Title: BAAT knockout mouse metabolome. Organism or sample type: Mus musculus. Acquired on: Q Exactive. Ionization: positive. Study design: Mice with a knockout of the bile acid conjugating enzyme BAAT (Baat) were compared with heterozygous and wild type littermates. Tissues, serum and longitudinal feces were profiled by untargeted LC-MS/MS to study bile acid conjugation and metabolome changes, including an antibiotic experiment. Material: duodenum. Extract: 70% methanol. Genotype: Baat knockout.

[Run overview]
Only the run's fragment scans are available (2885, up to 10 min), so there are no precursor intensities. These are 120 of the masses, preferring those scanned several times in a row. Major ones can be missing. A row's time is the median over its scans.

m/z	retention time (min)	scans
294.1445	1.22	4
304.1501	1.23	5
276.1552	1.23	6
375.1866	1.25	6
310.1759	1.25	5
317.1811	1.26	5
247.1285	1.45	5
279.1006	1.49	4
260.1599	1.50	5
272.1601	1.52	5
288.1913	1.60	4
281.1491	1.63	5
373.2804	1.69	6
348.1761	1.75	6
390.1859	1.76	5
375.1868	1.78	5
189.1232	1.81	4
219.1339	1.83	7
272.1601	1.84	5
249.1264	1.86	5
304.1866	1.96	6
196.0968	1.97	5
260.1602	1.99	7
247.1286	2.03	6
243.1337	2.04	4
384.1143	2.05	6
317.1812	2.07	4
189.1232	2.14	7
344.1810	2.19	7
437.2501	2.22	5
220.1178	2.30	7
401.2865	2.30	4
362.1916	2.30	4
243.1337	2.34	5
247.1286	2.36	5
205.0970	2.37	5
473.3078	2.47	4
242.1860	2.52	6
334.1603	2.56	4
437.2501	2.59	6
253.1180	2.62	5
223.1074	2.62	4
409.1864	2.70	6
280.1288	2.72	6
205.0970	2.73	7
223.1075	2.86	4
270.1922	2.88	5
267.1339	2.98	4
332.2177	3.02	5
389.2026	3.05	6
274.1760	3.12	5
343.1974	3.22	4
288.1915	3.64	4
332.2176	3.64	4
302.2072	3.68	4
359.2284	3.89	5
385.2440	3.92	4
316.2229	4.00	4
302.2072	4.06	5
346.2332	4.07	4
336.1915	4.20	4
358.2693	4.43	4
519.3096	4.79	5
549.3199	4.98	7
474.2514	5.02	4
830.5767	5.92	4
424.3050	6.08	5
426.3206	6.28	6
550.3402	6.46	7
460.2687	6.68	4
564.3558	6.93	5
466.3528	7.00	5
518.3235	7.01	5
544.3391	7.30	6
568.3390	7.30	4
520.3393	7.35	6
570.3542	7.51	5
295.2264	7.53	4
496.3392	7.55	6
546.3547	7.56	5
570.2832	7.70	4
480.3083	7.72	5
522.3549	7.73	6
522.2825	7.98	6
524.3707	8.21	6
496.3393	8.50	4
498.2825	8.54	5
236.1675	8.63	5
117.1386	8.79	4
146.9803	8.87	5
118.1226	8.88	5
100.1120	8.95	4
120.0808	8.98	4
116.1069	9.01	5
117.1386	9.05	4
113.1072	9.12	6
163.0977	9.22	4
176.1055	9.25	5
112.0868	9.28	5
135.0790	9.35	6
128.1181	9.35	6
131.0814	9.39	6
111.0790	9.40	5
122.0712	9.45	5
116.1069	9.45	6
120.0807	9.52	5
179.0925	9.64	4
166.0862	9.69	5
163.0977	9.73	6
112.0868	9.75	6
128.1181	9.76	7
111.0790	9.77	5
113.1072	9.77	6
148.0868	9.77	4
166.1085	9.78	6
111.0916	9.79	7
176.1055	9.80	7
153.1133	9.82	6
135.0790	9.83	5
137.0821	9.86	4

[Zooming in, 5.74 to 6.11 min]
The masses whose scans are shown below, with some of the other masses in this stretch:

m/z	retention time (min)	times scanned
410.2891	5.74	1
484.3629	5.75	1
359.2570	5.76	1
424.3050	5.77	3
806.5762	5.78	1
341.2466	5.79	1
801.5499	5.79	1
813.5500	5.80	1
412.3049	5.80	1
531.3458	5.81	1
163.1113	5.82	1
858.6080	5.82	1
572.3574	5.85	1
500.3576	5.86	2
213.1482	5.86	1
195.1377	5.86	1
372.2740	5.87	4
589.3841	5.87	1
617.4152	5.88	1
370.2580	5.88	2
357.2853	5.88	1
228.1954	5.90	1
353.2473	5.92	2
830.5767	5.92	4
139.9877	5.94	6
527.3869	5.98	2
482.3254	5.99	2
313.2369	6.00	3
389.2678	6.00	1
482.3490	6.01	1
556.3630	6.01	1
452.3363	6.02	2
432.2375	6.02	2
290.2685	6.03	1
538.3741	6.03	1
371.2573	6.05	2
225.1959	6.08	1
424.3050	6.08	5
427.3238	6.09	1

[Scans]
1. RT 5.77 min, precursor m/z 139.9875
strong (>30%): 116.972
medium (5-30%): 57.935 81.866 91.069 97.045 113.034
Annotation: Reads as inorganic or metal-containing ion.

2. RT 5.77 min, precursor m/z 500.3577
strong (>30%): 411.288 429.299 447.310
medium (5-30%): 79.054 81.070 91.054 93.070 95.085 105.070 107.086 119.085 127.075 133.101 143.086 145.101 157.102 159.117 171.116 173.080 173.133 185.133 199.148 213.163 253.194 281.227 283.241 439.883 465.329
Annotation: The ion is C27H50NO7+. Likely class: Steroids and steroid derivatives.
Peaks:
  447.310 C27H43O5+ (2 H2O + NH3 lost)
  429.299 C27H41O4+
  411.288 C27H39O3+
  253.194 C19H25+
  213.163 C16H21+
  199.148 C15H19+
  185.133 C14H17+
  173.133 C13H17+
  173.080 C8H13O4+
  171.116 C13H15+
  159.117 C12H15+
  157.102 C12H13+
  145.101 C11H13+
  143.086 C11H11+
  133.101 C10H13+
  127.075 C7H11O2+
  119.085 C9H11+
  107.086 C8H11+
  105.070 C8H9+
  95.085 C7H11+
  93.070 C7H9+
  91.054 C7H7+
  81.070 C6H9+
  79.054 C6H7+

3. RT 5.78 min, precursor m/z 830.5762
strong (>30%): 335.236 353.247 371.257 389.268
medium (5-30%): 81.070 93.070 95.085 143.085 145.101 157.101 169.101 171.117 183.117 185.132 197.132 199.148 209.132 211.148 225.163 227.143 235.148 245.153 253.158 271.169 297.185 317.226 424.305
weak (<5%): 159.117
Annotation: [2M+NH4]+ of C24H38O5; best candidate, uncertain: 3-Dehydrocholic acid, CC(CCC(=O)O)C1CCC2C3C(O)CC4CC(=O)CCC4(C)C3CC(O)C12C. Likely class: Steroids and steroid derivatives. Another ion of the same compound would help confirm this.
Peaks:
  424.305 C24H42NO5+
  389.268 C24H37O4+
  371.257 C24H35O3+
  353.247 C24H33O2+
  335.236 C24H31O+
  317.226 C24H29+
  297.185 C20H25O2+
  271.169 C18H23O2+
  253.158 C18H21O+
  245.153 C16H21O2+
  235.148 C18H19+
  227.143 C16H19O+
  225.163 C17H21+
  211.148 C16H19+
  209.132 C16H17+
  199.148 C15H19+
  197.132 C15H17+
  185.132 C14H17+
  183.117 C14H15+
  171.117 C13H15+
  169.101 C13H13+
  159.117 C12H15+
  157.101 C12H13+
  145.101 C11H13+
  143.085 C11H11+
  95.085 C7H11+
  93.070 C7H9+
  81.070 C6H9+

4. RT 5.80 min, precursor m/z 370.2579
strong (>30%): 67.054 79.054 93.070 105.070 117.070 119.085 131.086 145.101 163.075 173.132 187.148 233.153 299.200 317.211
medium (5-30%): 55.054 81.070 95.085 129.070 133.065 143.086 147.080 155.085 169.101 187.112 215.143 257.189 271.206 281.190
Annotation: The ion is C20H36NO5+. Likely class: Fatty Acyls.
Peaks:
  317.211 C20H29O3+ (2 H2O + NH3 lost)
  299.200 C20H27O2+
  281.190 C20H25O+
  271.206 C19H27O+
  257.189 C18H25O+
  187.148 C14H19+
  187.112 C13H15O+
  173.132 C13H17+
  169.101 C13H13+
  163.075 C10H11O2+
  155.085 C12H11+
  147.080 C10H11O+
  145.101 C11H13+
  143.086 C11H11+
  133.065 C9H9O+
  131.086 C10H11+
  129.070 C10H9+
  119.085 C9H11+
  117.070 C9H9+
  105.070 C8H9+
  95.085 C7H11+
  93.070 C7H9+
  81.070 C6H9+
  79.054 C6H7+
  67.054 C5H7+
  55.054 C4H7+

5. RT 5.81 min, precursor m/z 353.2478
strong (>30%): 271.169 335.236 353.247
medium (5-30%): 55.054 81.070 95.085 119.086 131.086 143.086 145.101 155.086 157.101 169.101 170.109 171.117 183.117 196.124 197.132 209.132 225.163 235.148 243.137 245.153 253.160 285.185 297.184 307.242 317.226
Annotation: The ion is C24H33O2+. Likely class: Steroids and steroid derivatives. May be an in-source fragment.
Peaks:
  353.247 C24H33O2+ (precursor)
  335.236 C24H31O+ (H2O lost)
  317.226 C24H29+ (2 H2O lost)
  307.242 C23H31+ (CH2O2 lost)
  297.184 C20H25O2+ (C4H8 lost)
  285.185 C19H25O2+ (C5H8 lost)
  271.169 C18H23O2+ (C6H10 lost)
  245.153 C16H21O2+ (C8H12 lost)
  243.137 C16H19O2+ (C8H14 lost)
  235.148 C18H19+ (C6H14O2 lost)
  225.163 C17H21+ (C7H12O2 lost)
  209.132 C16H17+ (C8H16O2 lost)
  197.132 C15H17+ (C9H16O2 lost)
  196.124 C15H16+•
  183.117 C14H15+ (C10H18O2 lost)
  171.117 C13H15+ (C11H18O2 lost)
  170.109 C13H14+•
  169.101 C13H13+ (C11H20O2 lost)
  157.101 C12H13+ (C12H20O2 lost)
  155.086 C12H11+ (C12H22O2 lost)
  145.101 C11H13+
  143.086 C11H11+
  131.086 C10H11+
  119.086 C9H11+
  95.085 C7H11+
  81.070 C6H9+
  55.054 C4H7+

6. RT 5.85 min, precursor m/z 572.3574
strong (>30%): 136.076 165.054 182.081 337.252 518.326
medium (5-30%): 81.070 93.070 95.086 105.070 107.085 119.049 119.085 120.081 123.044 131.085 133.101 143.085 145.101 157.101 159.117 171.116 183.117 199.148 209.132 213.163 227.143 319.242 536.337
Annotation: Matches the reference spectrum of Tyr-CA. Formula C33H49NO7, ion [M+H]+, structure CC(CCC(=O)NC(Cc1ccc(O)cc1)C(=O)O)C1CCC2C3C(O)CC4CC(O)CCC4(C)C3CC(O)C12C. A positional isomer or stereoisomer could give the same spectrum.
Peaks:
  536.337 C33H46NO5+ (2 H2O lost)
  518.326 C33H44NO4+ (3 H2O lost)
  337.252 C24H33O+
  319.242 C24H31+
  227.143 C16H19O+
  213.163 C16H21+
  209.132 C16H17+
  199.148 C15H19+
  183.117 C14H15+
  182.081 C9H12NO3+
  171.116 C13H15+
  165.054 C9H9O3+
  159.117 C12H15+
  157.101 C12H13+
  145.101 C11H13+
  143.085 C11H11+
  136.076 C8H10NO+ tyrosine immonium
  133.101 C10H13+
  131.085 C10H11+
  123.044 C7H7O2+
  119.085 C9H11+
  119.049 C8H7O+
  107.085 C8H11+
  105.070 C8H9+
  95.086 C7H11+
  81.070 C6H9+

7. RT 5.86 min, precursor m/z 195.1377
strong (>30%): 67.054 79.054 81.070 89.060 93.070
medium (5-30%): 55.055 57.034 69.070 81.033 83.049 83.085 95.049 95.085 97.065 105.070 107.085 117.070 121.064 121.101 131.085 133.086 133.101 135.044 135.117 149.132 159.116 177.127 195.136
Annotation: The ion is C12H19O2+.
Peaks:
  195.136 C12H19O2+ (precursor)
  177.127 C12H17O+ (H2O lost)
  159.116 C12H15+ (2 H2O lost)
  149.132 C11H17+ (CH2O2 lost)
  135.117 C10H15+ (C2H4O2 lost)
  133.101 C10H13+ (C2H6O2 lost)
  131.085 C10H11+
  121.101 C9H13+ (C3H6O2 lost)
  121.064 C8H9O+ (C4H10O lost)
  117.070 C9H9+
  107.085 C8H11+ (C4H8O2 lost)
  105.070 C8H9+ (C4H10O2 lost)
  97.065 C6H9O+ (C6H10O lost)
  95.085 C7H11+ (C5H8O2 lost)
  95.049 C6H7O+ (C6H12O lost)
  93.070 C7H9+ (C5H10O2 lost)
  83.085 C6H11+ (C6H8O2 lost)
  83.049 C5H7O+ (C7H12O lost)
  81.070 C6H9+ (C6H10O2 lost)
  81.033 C5H5O+ (C7H14O lost)
  79.054 C6H7+ (C6H12O2 lost)
  69.070 C5H9+ (C7H10O2 lost)
  67.054 C5H7+ (C7H12O2 lost)
  57.034 C3H5O+ (C9H14O lost)
  55.055 C4H7+ (C8H12O2 lost)

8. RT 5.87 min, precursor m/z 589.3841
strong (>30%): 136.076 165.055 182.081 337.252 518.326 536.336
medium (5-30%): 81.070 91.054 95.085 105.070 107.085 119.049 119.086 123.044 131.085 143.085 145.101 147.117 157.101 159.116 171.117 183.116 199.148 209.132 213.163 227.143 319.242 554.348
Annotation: Appears at about the same time as scan 6, and together they fit one molecule, C33H49NO7, as [M+H]+ there and [M+NH4]+ here. [M+NH4]+ of C33H49NO7; best candidate, uncertain: Tyr-CA, CC(CCC(=O)NC(Cc1ccc(O)cc1)C(=O)O)C1CCC2C3C(O)CC4CC(O)CCC4(C)C3CC(O)C12C. Likely class: Steroids and steroid derivatives.
Peaks:
  554.348 C33H48NO6+ (H2O + NH3 lost)
  536.336 C33H46NO5+ (2 H2O + NH3 lost)
  518.326 C33H44NO4+
  337.252 C24H33O+
  319.242 C24H31+
  227.143 C16H19O+
  213.163 C16H21+
  209.132 C16H17+
  199.148 C15H19+
  183.116 C14H15+
  182.081 C9H12NO3+
  171.117 C13H15+
  165.055 C9H9O3+
  159.116 C12H15+
  157.101 C12H13+
  147.117 C11H15+
  145.101 C11H13+
  143.085 C11H11+
  136.076 C8H10NO+
  131.085 C10H11+
  123.044 C7H7O2+
  119.086 C9H11+
  119.049 C8H7O+
  107.085 C8H11+
  105.070 C8H9+
  95.085 C7H11+
  91.054 C7H7+
  81.070 C6H9+
Chance of each structure for C33H49NO7 [M+NH4]+:
  Tyr-CA, CC(CCC(=O)NC(Cc1ccc(O)cc1)C(=O)O)C1CCC2C3C(O)CC4CC(O)CCC4(C)C3CC(O)C12C 0.52
  Tyr-aMCA, CC(CCC(=O)NC(Cc1ccc(O)cc1)C(=O)O)C1CCC2C3C(O)C(O)C4CC(O)CCC4(C)C3CCC12C (in silico) 0.03
  not listed 0.45

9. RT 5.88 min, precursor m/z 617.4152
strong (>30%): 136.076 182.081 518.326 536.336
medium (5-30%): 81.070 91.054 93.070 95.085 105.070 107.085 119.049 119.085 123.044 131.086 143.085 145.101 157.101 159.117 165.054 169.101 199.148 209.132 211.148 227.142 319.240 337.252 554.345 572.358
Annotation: Best ion formula, uncertain: C35H57N2O7+.
Peaks:
  572.358 C33H50NO7+ (C2H7N lost)
  536.336 C33H46NO5+
  518.326 C33H44NO4+
  337.252 C24H33O+
  227.142 C16H19O+
  211.148 C16H19+
  209.132 C16H17+
  199.148 C15H19+
  182.081 C9H12NO3+
  169.101 C13H13+
  165.054 C9H9O3+
  159.117 C12H15+
  157.101 C12H13+
  145.101 C11H13+
  143.085 C11H11+
  136.076 C8H10NO+
  131.086 C10H11+
  123.044 C7H7O2+
  119.085 C9H11+
  119.049 C8H7O+
  107.085 C8H11+
  105.070 C8H9+
  95.085 C7H11+
  93.070 C7H9+
  91.054 C7H7+
  81.070 C6H9+

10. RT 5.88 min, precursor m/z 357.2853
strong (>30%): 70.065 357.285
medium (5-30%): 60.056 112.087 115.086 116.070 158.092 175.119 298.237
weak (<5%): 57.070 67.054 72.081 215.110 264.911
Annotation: C18H36N4O3, [M+H]+: Arg-C12:0 or an isomer (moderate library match). O=C(O)C(CCCN=C(N)N)NC(=O)CCCCCCCCCCC Chain isomers are possible.
Peaks:
  357.285 C18H37N4O3+ (precursor)
  298.237 C17H32NO3+ (CH5N3 lost)
  175.119 C6H15N4O2+ (C12H22O lost)
  158.092 C6H12N3O2+ (C12H25NO lost)
  116.070 C5H10NO2+
  115.086 C5H11N2O+
  112.087 C5H10N3+
  72.081 C4H10N+
  70.065 C4H8N+
  67.054 C5H7+
  57.070 C4H9+

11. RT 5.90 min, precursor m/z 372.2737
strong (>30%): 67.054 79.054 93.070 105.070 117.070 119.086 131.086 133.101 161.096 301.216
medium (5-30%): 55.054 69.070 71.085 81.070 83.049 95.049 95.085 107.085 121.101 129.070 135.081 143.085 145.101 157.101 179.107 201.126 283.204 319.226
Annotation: The ion is C20H38NO5+. Likely class: Fatty Acyls.
Peaks:
  319.226 C20H31O3+ (2 H2O + NH3 lost)
  301.216 C20H29O2+
  283.204 C20H27O+
  201.126 C14H17O+
  179.107 C11H15O2+
  161.096 C11H13O+
  157.101 C12H13+
  145.101 C11H13+
  143.085 C11H11+
  135.081 C9H11O+
  133.101 C10H13+
  131.086 C10H11+
  129.070 C10H9+
  121.101 C9H13+
  119.086 C9H11+
  117.070 C9H9+
  107.085 C8H11+
  105.070 C8H9+
  95.085 C7H11+
  95.049 C6H7O+
  93.070 C7H9+
  83.049 C5H7O+
  81.070 C6H9+
  79.054 C6H7+
  71.085 C5H11+
  69.070 C5H9+
  67.054 C5H7+
  55.054 C4H7+

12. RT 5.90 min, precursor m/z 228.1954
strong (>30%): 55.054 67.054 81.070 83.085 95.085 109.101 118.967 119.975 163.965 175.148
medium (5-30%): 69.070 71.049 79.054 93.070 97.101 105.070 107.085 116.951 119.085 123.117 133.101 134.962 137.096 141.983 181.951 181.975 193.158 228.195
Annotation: The ion is C13H26NO2+.
Peaks:
  228.195 C13H26NO2+ (precursor)
  193.158 C13H21O+ (H2O + NH3 lost)
  175.148 C13H19+ (2 H2O + NH3 lost)
  133.101 C10H13+
  123.117 C9H15+ (C4H11NO2 lost)
  119.085 C9H11+
  109.101 C8H13+ (C5H13NO2 lost)
  107.085 C8H11+
  105.070 C8H9+
  97.101 C7H13+ (C6H13NO2 lost)
  95.085 C7H11+ (C6H15NO2 lost)
  93.070 C7H9+
  83.085 C6H11+ (C7H15NO2 lost)
  81.070 C6H9+ (C7H17NO2 lost)
  79.054 C6H7+
  71.049 C4H7O+ (C9H19NO lost)
  69.070 C5H9+ (C8H17NO2 lost)
  67.054 C5H7+ (C8H19NO2 lost)
  55.054 C4H7+ (C9H19NO2 lost)

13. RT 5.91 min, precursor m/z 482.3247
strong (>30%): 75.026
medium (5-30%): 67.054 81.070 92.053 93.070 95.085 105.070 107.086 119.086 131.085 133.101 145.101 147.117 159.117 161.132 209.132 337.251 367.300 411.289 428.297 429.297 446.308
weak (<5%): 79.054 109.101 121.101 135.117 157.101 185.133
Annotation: Fragments with one fitting formula: 161.132 C12H17+, 159.117 C12H15+, 147.117 C11H15+, 145.101 C11H13+, 133.101 C10H13+, 131.085 C10H11+, 119.086 C9H11+, 107.086 C8H11+, 105.070 C8H9+, 95.085 C7H11+, 93.070 C7H9+, 81.070 C6H9+, 67.054 C5H7+.

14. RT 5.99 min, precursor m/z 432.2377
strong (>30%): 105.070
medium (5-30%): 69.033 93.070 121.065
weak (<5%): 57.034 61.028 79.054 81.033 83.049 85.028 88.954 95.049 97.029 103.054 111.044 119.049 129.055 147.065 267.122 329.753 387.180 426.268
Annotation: Best ion formula, uncertain: C24H34NO6+.
Peaks:
  387.180 C22H27O6+ (C2H7N lost)
  267.122 C14H19O5+ (C10H15NO lost)
  121.065 C8H9O+
  105.070 C8H9+
  93.070 C7H9+
  69.033 C4H5O+

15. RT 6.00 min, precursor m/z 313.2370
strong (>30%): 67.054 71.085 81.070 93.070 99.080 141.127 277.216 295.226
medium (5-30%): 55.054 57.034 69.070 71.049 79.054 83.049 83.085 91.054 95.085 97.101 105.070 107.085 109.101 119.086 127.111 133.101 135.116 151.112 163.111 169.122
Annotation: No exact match. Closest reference: FA 18:2;O ([M+H]+ 297.2424), shifted by +15.9949 (+O). 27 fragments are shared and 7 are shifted. Formula C18H32O4, [M+H]+. The scaffold is a hypothesis.
Peaks:
  295.226 C18H31O3+ (H2O lost)
  277.216 C18H29O2+ (2 H2O lost)
  169.122 C10H17O2+ (C8H16O2 lost)
  163.111 C11H15O+
  151.112 C10H15O+ (C8H18O3 lost)
  135.116 C10H15+ (C8H18O4 lost)
  133.101 C10H13+
  127.111 C8H15O+ (C10H18O3 lost)
  119.086 C9H11+
  109.101 C8H13+
  107.085 C8H11+
  105.070 C8H9+
  99.080 C6H11O+
  97.101 C7H13+
  95.085 C7H11+
  93.070 C7H9+
  91.054 C7H7+
  83.085 C6H11+
  83.049 C5H7O+
  81.070 C6H9+
  79.054 C6H7+
  71.085 C5H11+
  71.049 C4H7O+
  69.070 C5H9+
  67.054 C5H7+
  55.054 C4H7+

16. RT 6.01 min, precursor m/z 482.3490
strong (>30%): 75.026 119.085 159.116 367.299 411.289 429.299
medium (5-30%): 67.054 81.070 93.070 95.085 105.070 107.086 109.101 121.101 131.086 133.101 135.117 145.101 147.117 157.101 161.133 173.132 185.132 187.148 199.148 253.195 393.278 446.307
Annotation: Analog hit: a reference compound | CCC1C(O)C2C(CC(O)C3(C)C(C(C)CC(C)C(=O)O)CCC23)C2(C)CCC(O)CC12 | [M+NH4]+ | delta +13.9793 | +O -H2. 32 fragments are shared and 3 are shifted. Likely C27H44O6, observed as [M+NH4]+. Suggests CH2 oxidized to a carbonyl. The formula is firmer than the structure.
Peaks:
  429.299 C27H41O4+ (2 H2O + NH3 lost)
  411.289 C27H39O3+
  253.195 C19H25+
  199.148 C15H19+
  187.148 C14H19+
  185.132 C14H17+
  173.132 C13H17+
  161.133 C12H17+
  159.116 C12H15+
  157.101 C12H13+
  147.117 C11H15+
  145.101 C11H13+
  135.117 C10H15+
  133.101 C10H13+
  131.086 C10H11+
  121.101 C9H13+
  119.085 C9H11+
  109.101 C8H13+
  107.086 C8H11+
  105.070 C8H9+
  95.085 C7H11+
  93.070 C7H9+
  81.070 C6H9+
  67.054 C5H7+

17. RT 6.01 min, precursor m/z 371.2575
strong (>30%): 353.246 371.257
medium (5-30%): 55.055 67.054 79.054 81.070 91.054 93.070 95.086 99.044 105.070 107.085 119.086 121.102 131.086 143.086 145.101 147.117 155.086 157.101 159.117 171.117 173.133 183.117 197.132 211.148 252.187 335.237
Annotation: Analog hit: ChenoDeoxyCholic acid | CC(CCC(=O)O)C1CCC2C3C(O)CC4CC(O)CCC4(C)C3CCC12C | [M+H-H2O]+ | delta -4.0313 | -H4. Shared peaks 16, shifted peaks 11. Ion formula C24H35O3+. The scaffold is a hypothesis.
Peaks:
  371.257 C24H35O3+ (precursor)
  353.246 C24H33O2+ (H2O lost)
  335.237 C24H31O+ (2 H2O lost)
  211.148 C16H19+ (C8H16O3 lost)
  197.132 C15H17+ (C9H18O3 lost)
  173.133 C13H17+ (C11H18O3 lost)
  171.117 C13H15+
  159.117 C12H15+
  157.101 C12H13+
  155.086 C12H11+
  147.117 C11H15+
  145.101 C11H13+
  143.086 C11H11+
  131.086 C10H11+
  121.102 C9H13+
  119.086 C9H11+
  107.085 C8H11+
  105.070 C8H9+
  99.044 C5H7O2+
  95.086 C7H11+
  93.070 C7H9+
  91.054 C7H7+
  81.070 C6H9+
  79.054 C6H7+
  67.054 C5H7+
  55.055 C4H7+

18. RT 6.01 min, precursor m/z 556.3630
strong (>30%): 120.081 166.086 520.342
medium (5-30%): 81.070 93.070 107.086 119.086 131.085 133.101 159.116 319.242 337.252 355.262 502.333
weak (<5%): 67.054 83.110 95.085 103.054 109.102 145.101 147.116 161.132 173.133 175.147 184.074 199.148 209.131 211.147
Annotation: Phe-CA, CC(CCC(=O)NC(Cc1ccccc1)C(=O)O)C1CCC2C3C(O)CC4CC(O)CCC4(C)C3CC(O)C12C or a close isomer (C33H49NO6, [M+H]+). Likely class: Steroids and steroid derivatives.
Peaks:
  520.342 C33H46NO4+ (2 H2O lost)
  502.333 C33H44NO3+ (3 H2O lost)
  355.262 C24H35O2+
  337.252 C24H33O+
  319.242 C24H31+
  166.086 C9H12NO2+
  161.132 C12H17+
  159.116 C12H15+
  147.116 C11H15+
  133.101 C10H13+
  131.085 C10H11+
  120.081 C8H10N+
  119.086 C9H11+
  107.086 C8H11+
  103.054 C8H7+
  95.085 C7H11+
  93.070 C7H9+
  81.070 C6H9+

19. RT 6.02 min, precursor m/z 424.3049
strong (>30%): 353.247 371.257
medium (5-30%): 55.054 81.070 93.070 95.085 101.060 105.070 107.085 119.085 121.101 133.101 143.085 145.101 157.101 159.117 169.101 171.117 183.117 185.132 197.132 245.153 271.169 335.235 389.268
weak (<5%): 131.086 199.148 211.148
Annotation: 3-Dehydrocholic acid, C24H38O5, [M+NH4]+, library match (level 2). SMILES CC(CCC(=O)O)C1CCC2C3C(O)CC4CC(=O)CCC4(C)C3CC(O)C12C.
Peaks:
  371.257 C24H35O3+ (2 H2O + NH3 lost)
  353.247 C24H33O2+
  211.148 C16H19+
  199.148 C15H19+
  197.132 C15H17+
  185.132 C14H17+
  183.117 C14H15+
  171.117 C13H15+
  169.101 C13H13+
  159.117 C12H15+
  157.101 C12H13+
  145.101 C11H13+
  143.085 C11H11+
  133.101 C10H13+
  131.086 C10H11+
  121.101 C9H13+
  119.085 C9H11+
  107.085 C8H11+
  105.070 C8H9+
  101.060 C5H9O2+
  95.085 C7H11+
  93.070 C7H9+
  81.070 C6H9+
  55.054 C4H7+

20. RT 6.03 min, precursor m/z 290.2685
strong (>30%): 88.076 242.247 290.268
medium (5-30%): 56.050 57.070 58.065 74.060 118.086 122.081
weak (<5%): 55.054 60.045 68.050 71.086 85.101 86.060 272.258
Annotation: The ion is C16H36NO3+.
Peaks:
  290.268 C16H36NO3+ (precursor)
  272.258 C16H34NO2+ (H2O lost)
  242.247 C15H32NO+ (CH4O2 lost)
  122.081 C4H12NO3+ (C12H24 lost)
  118.086 C5H12NO2+ (C11H24O lost)
  88.076 C4H10NO+
  74.060 C3H8NO+
  71.086 C5H11+
  60.045 C2H6NO+
  58.065 C3H8N+
  57.070 C4H9+
  56.050 C3H6N+

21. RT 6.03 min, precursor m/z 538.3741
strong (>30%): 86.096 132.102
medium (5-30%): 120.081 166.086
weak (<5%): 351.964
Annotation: Best ion formula, uncertain: C30H52NO7+. A better scan would help confirm this.
Peaks:
  166.086 C9H12NO2+
  132.102 C6H14NO2+
  120.081 C8H10N+
  86.096 C5H12N+

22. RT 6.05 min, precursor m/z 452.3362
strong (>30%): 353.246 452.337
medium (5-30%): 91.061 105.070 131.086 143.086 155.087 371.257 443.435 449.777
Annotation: The ion is C26H46NO5+. Likely class: Steroids and steroid derivatives. A better scan would help confirm this.
Peaks:
  452.337 C26H46NO5+ (precursor)
  371.257 C24H35O3+
  353.246 C24H33O2+
  143.086 C11H11+
  131.086 C10H11+
  105.070 C8H9+

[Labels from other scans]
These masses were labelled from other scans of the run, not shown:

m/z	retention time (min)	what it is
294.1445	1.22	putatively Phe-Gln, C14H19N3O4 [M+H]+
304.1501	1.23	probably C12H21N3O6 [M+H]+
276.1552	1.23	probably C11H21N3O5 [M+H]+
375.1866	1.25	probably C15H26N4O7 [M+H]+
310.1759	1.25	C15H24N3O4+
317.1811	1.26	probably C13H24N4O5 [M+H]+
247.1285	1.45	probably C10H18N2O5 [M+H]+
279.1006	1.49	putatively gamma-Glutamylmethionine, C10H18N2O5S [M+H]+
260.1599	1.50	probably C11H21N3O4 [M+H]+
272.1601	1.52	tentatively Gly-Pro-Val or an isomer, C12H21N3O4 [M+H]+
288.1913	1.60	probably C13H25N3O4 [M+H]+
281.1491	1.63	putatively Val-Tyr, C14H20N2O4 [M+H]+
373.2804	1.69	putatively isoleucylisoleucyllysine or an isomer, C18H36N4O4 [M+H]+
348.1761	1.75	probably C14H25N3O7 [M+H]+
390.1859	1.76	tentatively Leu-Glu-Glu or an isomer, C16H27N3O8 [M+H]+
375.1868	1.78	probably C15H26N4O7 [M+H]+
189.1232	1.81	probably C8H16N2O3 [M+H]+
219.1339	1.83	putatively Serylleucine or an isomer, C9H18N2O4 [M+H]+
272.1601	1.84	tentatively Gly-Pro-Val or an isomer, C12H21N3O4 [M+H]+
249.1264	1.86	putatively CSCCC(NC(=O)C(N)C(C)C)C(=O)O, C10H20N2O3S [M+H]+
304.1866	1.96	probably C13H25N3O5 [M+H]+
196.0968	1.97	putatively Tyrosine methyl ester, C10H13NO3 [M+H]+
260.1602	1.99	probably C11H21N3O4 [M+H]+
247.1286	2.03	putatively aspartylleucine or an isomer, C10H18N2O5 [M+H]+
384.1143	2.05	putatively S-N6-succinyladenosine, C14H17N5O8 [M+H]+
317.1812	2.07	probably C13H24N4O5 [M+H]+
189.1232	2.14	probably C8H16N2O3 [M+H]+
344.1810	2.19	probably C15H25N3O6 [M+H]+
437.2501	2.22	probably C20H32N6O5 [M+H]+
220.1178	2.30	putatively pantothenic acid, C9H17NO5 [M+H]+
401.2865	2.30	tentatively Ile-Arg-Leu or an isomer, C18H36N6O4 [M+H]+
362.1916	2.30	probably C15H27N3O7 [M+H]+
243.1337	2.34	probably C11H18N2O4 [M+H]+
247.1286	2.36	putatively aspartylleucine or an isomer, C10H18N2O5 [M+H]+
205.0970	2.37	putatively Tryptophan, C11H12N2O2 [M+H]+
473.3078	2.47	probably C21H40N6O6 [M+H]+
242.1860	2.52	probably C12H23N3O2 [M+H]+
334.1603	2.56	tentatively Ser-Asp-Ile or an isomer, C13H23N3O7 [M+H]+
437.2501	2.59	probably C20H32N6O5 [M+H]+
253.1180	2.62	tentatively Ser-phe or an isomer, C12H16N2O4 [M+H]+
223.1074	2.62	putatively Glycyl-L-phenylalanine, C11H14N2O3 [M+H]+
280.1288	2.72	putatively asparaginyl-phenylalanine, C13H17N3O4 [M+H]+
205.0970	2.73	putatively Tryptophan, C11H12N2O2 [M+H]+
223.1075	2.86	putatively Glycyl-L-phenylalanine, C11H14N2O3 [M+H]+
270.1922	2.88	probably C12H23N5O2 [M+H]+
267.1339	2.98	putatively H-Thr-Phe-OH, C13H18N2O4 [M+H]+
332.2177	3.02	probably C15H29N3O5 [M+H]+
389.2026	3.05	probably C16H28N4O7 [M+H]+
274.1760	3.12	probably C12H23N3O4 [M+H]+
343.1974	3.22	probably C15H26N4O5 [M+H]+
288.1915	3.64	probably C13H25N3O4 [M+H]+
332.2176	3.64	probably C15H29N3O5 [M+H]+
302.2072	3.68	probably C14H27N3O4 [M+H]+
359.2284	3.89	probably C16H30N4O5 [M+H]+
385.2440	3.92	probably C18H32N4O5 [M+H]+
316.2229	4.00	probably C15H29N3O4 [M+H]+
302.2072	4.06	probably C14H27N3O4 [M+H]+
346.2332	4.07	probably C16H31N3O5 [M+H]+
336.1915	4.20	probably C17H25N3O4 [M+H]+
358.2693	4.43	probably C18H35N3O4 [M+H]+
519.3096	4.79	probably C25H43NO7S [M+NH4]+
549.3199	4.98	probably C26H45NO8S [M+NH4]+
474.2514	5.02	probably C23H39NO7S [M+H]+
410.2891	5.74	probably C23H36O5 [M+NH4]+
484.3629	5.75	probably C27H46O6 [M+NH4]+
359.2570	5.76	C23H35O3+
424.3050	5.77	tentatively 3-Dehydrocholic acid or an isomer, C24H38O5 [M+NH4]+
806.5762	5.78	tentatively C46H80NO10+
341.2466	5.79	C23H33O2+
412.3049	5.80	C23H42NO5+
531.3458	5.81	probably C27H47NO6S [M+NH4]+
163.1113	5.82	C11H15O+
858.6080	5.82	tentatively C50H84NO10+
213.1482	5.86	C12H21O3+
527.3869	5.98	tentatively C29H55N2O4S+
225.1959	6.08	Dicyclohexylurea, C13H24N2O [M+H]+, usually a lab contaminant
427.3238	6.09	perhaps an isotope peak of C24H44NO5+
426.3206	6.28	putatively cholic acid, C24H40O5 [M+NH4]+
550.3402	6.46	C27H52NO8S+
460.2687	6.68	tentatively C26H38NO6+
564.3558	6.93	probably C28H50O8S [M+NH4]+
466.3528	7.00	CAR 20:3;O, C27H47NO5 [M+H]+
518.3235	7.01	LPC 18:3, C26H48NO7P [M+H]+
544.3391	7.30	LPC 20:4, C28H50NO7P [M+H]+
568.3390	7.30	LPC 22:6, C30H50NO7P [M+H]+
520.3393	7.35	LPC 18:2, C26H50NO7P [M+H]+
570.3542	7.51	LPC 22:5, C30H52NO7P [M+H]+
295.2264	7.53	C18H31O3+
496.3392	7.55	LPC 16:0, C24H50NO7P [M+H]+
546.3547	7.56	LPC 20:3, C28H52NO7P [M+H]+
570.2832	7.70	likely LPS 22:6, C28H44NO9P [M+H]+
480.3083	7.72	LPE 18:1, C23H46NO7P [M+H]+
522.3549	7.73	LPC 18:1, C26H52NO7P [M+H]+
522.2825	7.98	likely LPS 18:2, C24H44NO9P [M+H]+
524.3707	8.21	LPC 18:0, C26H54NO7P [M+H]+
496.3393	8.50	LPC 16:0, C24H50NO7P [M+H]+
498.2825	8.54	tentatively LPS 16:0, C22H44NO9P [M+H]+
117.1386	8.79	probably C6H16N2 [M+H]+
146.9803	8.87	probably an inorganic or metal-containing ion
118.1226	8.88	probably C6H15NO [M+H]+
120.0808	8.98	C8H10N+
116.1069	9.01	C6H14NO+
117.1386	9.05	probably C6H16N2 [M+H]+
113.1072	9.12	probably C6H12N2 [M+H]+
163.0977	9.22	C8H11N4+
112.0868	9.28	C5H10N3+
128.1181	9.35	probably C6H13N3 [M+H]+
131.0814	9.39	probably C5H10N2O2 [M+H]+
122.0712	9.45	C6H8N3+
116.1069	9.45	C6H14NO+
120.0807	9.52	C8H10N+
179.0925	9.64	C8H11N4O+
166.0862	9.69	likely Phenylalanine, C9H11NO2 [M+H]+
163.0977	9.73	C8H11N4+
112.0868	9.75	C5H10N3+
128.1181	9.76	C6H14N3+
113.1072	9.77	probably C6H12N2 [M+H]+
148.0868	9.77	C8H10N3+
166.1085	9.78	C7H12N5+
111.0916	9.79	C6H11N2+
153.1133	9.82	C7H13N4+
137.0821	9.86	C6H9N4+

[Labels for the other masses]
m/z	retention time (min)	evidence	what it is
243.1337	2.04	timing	probably [M+H-NH3]+ of the molecule that gives 260.1602 (C11H21N3O4)
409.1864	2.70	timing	probably [2M+H]+ of the molecule that gives 205.0970 (putatively Tryptophan)
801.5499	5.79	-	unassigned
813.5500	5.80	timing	probably [2M+H]+ of the molecule that gives 424.3050 (tentatively 3-Dehydrocholic acid or an isomer)
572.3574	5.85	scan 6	putatively Tyr-CA, C33H49NO7 [M+H]+
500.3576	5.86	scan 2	C27H50NO7+
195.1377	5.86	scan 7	C12H19O2+
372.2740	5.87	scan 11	C20H38NO5+
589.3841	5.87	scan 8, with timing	probably [M+NH4]+ of the molecule that gives 572.3574 (putatively Tyr-CA)
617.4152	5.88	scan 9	tentatively C35H57N2O7+
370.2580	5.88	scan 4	C20H36NO5+
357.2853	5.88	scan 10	tentatively Arg-C12:0 or an isomer, C18H36N4O3 [M+H]+
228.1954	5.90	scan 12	C13H26NO2+
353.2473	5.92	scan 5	C24H33O2+
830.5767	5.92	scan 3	tentatively 3-Dehydrocholic acid, C24H38O5 [2M+NH4]+
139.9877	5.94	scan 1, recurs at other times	probably an inorganic or metal-containing ion (perhaps background, or a peak's tail)
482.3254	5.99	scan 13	unassigned
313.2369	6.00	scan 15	probably C18H32O4 [M+H]+
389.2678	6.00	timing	probably [M+H-H2O]+ of the molecule that gives 424.3050 (putatively 3-Dehydrocholic acid)
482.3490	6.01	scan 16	probably C27H44O6 [M+NH4]+
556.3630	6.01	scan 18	Phe-CA or an isomer, C33H49NO6 [M+H]+
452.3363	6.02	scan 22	probably C26H46NO5+
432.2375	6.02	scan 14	tentatively C24H34NO6+
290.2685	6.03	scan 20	C16H36NO3+
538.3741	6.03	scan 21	tentatively C30H52NO7+
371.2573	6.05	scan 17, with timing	probably [M+H-2H2O]+ of the molecule that gives 424.3050 (putatively 3-Dehydrocholic acid)
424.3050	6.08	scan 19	putatively 3-Dehydrocholic acid, C24H38O5 [M+NH4]+
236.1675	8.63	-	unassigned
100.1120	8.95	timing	probably [M+H-H2O]+ of the molecule that gives 118.1226 (C6H15NO)
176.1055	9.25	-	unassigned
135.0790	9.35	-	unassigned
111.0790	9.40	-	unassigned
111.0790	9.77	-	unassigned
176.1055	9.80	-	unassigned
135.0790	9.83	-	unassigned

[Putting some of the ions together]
- At 1.99 min, 2 masses probably come from one molecule, C11H21N3O4: 260.1602 [M+H]+ and 243.1337 [M+H-NH3]+.
- At 2.73 min, 2 masses probably come from one molecule, putatively Tryptophan (C11H12N2O2): 205.0970 [M+H]+ and 409.1864 [2M+H]+.
- At 5.77 min, 2 masses probably come from one molecule, tentatively 3-Dehydrocholic acid or an isomer (C24H38O5): 424.3050 [M+NH4]+ and 813.5500 [2M+H]+.
- At 5.85 min, 2 masses probably come from one molecule, putatively Tyr-CA (C33H49NO7): 572.3574 [M+H]+ and 589.3841 [M+NH4]+.
- At 6.08 min, 3 masses probably come from one molecule, putatively 3-Dehydrocholic acid (C24H38O5): 424.3050 [M+NH4]+, 389.2678 [M+H-H2O]+ and 371.2573 [M+H-2H2O]+.
- At 8.88 min, 2 masses probably come from one molecule, C6H15NO: 118.1226 [M+H]+ and 100.1120 [M+H-H2O]+.